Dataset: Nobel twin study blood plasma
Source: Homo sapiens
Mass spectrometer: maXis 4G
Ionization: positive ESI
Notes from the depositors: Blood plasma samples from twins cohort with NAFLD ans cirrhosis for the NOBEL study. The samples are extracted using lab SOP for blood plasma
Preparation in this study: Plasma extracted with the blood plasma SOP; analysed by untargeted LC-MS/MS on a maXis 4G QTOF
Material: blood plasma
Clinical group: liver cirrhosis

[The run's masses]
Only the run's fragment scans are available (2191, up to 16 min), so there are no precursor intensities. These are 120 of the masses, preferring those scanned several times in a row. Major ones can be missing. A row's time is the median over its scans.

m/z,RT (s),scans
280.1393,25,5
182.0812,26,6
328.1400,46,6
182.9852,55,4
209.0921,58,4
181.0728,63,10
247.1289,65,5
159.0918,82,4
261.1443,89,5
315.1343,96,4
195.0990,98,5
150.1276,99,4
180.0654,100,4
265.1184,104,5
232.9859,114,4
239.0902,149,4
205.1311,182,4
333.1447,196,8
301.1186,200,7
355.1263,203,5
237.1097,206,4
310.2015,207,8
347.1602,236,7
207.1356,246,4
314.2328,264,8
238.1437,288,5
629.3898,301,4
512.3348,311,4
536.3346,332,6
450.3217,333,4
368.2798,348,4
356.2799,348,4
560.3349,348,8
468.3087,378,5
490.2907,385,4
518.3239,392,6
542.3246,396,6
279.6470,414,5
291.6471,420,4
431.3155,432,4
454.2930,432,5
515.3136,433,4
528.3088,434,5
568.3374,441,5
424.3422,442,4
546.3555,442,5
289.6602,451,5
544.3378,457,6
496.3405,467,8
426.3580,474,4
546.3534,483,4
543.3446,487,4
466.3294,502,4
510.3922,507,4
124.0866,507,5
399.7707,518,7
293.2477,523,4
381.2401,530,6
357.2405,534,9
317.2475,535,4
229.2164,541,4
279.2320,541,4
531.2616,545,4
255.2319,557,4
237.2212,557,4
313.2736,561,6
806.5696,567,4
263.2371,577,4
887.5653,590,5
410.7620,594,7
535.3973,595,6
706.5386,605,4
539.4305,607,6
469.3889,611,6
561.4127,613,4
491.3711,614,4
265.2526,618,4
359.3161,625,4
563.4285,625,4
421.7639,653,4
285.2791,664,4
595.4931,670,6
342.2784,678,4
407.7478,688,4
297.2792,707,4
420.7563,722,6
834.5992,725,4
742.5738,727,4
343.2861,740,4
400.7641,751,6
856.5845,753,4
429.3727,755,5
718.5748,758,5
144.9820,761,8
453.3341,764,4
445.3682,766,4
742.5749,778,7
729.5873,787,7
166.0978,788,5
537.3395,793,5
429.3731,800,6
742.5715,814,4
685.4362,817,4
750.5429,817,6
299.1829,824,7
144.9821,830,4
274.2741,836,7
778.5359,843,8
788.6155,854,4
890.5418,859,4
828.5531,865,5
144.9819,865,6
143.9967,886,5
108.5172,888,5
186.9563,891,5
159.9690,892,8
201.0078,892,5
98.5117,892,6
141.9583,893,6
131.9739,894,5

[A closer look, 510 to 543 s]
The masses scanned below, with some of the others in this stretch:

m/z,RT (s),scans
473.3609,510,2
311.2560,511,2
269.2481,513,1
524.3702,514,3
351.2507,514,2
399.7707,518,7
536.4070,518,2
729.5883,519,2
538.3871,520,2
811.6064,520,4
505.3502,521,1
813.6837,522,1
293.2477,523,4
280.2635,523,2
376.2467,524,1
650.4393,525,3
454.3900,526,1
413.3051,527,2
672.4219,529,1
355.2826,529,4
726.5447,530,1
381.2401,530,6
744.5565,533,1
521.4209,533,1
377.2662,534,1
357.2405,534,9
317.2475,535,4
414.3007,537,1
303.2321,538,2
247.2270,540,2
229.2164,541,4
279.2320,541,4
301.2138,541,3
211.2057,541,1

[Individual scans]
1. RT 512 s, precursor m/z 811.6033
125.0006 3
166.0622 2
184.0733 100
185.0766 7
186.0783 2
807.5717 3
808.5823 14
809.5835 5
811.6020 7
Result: Likely the lipid PC 38:4 (C46H84NO8P, [M+H]+). What was isolated is the M+1 isotope of that ion. Estimated probability 0.88.

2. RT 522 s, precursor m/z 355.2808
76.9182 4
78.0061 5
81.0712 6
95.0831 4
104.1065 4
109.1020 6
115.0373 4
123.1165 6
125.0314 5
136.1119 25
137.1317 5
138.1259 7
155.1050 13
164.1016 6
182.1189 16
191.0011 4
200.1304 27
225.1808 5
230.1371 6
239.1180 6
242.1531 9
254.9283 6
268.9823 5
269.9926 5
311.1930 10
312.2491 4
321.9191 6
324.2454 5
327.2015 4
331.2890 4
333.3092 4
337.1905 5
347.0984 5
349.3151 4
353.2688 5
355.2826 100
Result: By mass alone: 137.1317 C10H17+, 136.1119 C9H14N+, 123.1165 C9H15+, 104.1065 C5H14NO+. Commonly read as 104.1065 (choline), though other structures fit.

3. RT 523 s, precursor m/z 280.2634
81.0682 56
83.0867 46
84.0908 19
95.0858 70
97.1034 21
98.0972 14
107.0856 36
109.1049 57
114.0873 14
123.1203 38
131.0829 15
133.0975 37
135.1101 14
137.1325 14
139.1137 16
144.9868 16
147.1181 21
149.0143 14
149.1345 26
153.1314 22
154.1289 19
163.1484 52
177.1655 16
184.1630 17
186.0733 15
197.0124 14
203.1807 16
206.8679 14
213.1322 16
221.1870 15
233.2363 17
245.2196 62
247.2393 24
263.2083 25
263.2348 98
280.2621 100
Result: The ion is C18H34NO+. Much of the strong signal is not assigned to this ion.

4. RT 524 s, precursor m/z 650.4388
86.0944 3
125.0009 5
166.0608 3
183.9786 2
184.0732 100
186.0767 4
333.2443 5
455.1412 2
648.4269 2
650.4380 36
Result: The ion is C33H65NO9P+. Estimated probability 0.96. Likely class: Glycerophospholipids. This scan alone may not settle the call.
Fragment ions: 650.4380: precursor; 184.0732: C5H15NO4P+

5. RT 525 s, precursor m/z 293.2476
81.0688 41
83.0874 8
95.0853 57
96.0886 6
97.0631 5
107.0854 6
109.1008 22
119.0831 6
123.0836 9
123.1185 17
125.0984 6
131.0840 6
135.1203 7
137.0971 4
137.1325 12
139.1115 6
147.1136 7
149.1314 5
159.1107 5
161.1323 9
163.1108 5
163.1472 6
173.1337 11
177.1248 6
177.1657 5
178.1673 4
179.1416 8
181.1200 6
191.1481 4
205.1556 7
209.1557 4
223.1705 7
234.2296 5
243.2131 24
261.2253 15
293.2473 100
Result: The ion is C19H33O2+. This scan alone may not settle the call. Estimated probability 0.97.
Fragment ions: 293.2473: precursor; 179.1416: C12H19O+ (loss of C7H14O); 163.1472: C12H19+ (loss of C7H14O2); 163.1108: C11H15O+ (loss of C8H18O); 161.1323: C12H17+ (loss of C7H16O2); 149.1314: C11H17+ (loss of C8H16O2); 139.1115: C9H15O+ (loss of C10H18O); 137.1325: C10H17+ (loss of C9H16O2); 109.1008: C8H13+ (loss of C11H20O2); 107.0854: C8H11+ (loss of C11H22O2); 95.0853: C7H11+ (loss of C12H22O2); 81.0688: C6H9+

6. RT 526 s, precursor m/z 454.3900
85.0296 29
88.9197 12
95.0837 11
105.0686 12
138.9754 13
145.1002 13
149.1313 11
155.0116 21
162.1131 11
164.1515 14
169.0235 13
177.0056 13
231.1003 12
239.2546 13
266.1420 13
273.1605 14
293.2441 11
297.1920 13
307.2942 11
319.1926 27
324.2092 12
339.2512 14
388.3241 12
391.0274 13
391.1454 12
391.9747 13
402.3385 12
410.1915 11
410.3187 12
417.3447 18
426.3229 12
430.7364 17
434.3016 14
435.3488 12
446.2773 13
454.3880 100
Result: Ion formula probably C27H52NO4+. This scan alone may not settle the call. Much of the strong signal is not assigned to this ion.

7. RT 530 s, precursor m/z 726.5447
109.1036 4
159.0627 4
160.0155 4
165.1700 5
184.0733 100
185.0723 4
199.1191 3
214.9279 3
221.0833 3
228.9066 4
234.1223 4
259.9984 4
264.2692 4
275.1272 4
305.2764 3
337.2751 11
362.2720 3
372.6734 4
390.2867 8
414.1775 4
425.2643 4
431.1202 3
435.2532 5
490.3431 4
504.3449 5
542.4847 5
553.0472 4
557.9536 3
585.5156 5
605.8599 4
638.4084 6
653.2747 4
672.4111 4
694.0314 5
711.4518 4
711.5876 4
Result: Ion formula probably C41H77NO7P+. This scan alone may not settle the call. Estimated probability 0.87.
Fragment ions: 504.3449: C26H51NO6P+; 337.2751: C24H35N+•; 184.0733: C5H15NO4P+; 160.0155: C5H7NO3P+

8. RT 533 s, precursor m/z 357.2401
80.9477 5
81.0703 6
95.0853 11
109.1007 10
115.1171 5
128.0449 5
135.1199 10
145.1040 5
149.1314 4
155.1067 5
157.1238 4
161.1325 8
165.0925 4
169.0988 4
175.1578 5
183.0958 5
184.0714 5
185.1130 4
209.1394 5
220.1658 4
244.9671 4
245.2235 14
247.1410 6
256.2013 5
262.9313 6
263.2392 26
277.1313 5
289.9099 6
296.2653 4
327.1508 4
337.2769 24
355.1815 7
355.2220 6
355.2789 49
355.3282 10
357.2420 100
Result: By mass alone: 161.1325 C12H17+, 155.1067 C9H15O2+, 109.1007 C8H13+, 95.0853 C7H11+.

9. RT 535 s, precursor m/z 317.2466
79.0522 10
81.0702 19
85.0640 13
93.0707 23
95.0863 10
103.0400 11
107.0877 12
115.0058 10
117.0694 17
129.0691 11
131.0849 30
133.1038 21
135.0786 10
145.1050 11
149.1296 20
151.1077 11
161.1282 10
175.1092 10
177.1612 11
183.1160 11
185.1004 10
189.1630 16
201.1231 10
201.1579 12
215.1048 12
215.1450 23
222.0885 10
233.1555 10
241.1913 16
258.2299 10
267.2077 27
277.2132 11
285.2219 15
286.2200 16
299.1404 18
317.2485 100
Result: The ion is C21H33O2+. This scan alone may not settle the call.

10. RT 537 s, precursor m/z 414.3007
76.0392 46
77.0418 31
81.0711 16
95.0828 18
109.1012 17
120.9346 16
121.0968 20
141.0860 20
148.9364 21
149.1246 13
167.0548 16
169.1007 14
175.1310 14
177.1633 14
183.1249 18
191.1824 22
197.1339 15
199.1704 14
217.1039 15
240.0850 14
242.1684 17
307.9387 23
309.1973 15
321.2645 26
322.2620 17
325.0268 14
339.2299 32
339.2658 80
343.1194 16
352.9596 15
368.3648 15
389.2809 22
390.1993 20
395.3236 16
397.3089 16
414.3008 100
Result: The ion is C26H40NO3+. Much of the strong signal is not assigned to this ion.

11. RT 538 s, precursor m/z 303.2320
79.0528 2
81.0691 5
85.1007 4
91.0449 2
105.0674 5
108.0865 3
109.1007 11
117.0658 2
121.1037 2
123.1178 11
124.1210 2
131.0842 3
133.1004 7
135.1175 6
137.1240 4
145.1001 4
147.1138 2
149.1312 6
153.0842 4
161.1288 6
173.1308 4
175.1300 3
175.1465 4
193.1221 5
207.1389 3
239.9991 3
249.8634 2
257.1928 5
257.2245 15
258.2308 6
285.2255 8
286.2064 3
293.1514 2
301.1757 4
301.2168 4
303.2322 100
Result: The ion is C20H31O2+.

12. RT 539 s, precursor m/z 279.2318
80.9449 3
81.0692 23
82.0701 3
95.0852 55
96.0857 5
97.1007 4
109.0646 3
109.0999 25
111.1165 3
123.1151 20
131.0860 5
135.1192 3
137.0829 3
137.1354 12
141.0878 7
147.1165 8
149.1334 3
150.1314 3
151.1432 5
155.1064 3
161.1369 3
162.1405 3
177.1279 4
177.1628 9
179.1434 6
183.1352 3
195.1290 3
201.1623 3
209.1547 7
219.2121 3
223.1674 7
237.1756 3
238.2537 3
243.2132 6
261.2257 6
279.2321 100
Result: The ion is C18H31O2+. This scan alone may not settle the call. Estimated probability 0.96.
Fragment ions: 279.2321: precursor; 201.1623: C15H21+; 179.1434: C12H19O+ (loss of C6H12O); 177.1628: C13H21+ (loss of C5H10O2); 155.1064: C9H15O2+ (loss of C9H16); 147.1165: C11H15+ (loss of C7H16O2); 131.0860: C10H11+; 111.1165: C8H15+ (loss of C10H16O2); 109.0999: C8H13+ (loss of C10H18O2); 109.0646: C7H9O+ (loss of C11H22O); 97.1007: C7H13+ (loss of C11H18O2); 95.0852: C7H11+ (loss of C11H20O2); 81.0692: C6H9+ (loss of C12H22O2)

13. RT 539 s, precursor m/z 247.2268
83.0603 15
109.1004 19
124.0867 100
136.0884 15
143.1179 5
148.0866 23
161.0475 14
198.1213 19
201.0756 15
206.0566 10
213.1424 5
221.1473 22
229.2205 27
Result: The ion is C14H31O3+. This ion alone may not settle the call. Much of the strong signal is not assigned to this ion.

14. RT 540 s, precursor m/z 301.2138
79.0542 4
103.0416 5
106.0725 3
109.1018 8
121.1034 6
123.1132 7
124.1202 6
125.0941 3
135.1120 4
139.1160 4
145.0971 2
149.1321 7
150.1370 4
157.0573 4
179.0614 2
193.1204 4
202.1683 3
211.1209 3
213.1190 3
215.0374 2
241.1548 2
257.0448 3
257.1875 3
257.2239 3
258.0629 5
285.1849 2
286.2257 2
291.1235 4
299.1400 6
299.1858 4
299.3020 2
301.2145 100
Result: The ion is C18H30NaO2+. This ion alone may not settle the call.

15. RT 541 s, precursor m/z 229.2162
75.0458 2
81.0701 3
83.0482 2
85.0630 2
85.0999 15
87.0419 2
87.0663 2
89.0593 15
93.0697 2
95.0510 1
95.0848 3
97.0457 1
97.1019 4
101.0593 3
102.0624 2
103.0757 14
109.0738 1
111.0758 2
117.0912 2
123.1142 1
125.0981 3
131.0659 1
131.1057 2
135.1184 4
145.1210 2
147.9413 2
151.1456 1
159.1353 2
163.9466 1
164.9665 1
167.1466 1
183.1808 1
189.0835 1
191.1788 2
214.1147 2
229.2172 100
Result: By mass alone: 101.0593 C5H9O2+, 89.0593 C4H9O2+. Commonly read as 89.0593 (polyethylene glycol unit), though other structures fit.

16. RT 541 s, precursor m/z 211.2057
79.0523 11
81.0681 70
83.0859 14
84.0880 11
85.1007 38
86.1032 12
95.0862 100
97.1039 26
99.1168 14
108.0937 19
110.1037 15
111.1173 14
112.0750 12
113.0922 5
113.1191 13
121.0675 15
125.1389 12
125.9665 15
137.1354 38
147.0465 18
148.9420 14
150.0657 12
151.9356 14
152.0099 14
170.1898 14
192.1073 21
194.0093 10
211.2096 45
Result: Ion formula probably C14H27O+. Much of the strong signal is not assigned to this ion.

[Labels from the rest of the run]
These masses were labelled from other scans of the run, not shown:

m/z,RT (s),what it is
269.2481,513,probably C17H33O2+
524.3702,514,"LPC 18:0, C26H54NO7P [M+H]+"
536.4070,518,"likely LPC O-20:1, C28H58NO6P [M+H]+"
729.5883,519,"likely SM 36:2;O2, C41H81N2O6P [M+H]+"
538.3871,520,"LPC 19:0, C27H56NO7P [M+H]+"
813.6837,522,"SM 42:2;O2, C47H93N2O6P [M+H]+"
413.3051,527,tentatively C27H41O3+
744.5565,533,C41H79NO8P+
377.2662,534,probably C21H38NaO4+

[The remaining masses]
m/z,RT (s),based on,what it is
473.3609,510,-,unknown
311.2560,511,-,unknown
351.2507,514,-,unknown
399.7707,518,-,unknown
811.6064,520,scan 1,perhaps an isotope peak of C46H85NO8P+
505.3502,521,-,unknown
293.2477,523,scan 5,probably C19H33O2+
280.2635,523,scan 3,probably C18H34NO+ (the spectrum may be mixed)
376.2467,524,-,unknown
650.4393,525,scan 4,probably C33H65NO9P+
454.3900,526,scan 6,tentatively C27H52NO4+ (the spectrum may be mixed)
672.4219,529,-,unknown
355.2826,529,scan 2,unknown
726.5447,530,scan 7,tentatively C41H77NO7P+
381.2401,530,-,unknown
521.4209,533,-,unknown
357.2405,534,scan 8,unknown
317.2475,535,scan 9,probably C21H33O2+
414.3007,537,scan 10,probably C26H40NO3+ (the spectrum may be mixed)
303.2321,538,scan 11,probably C20H31O2+
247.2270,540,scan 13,probably C14H31O3+ (the spectrum may be mixed)
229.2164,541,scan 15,unknown
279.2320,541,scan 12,probably C18H31O2+
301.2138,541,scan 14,probably C18H30NaO2+
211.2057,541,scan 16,tentatively C14H27O+ (the spectrum may be mixed)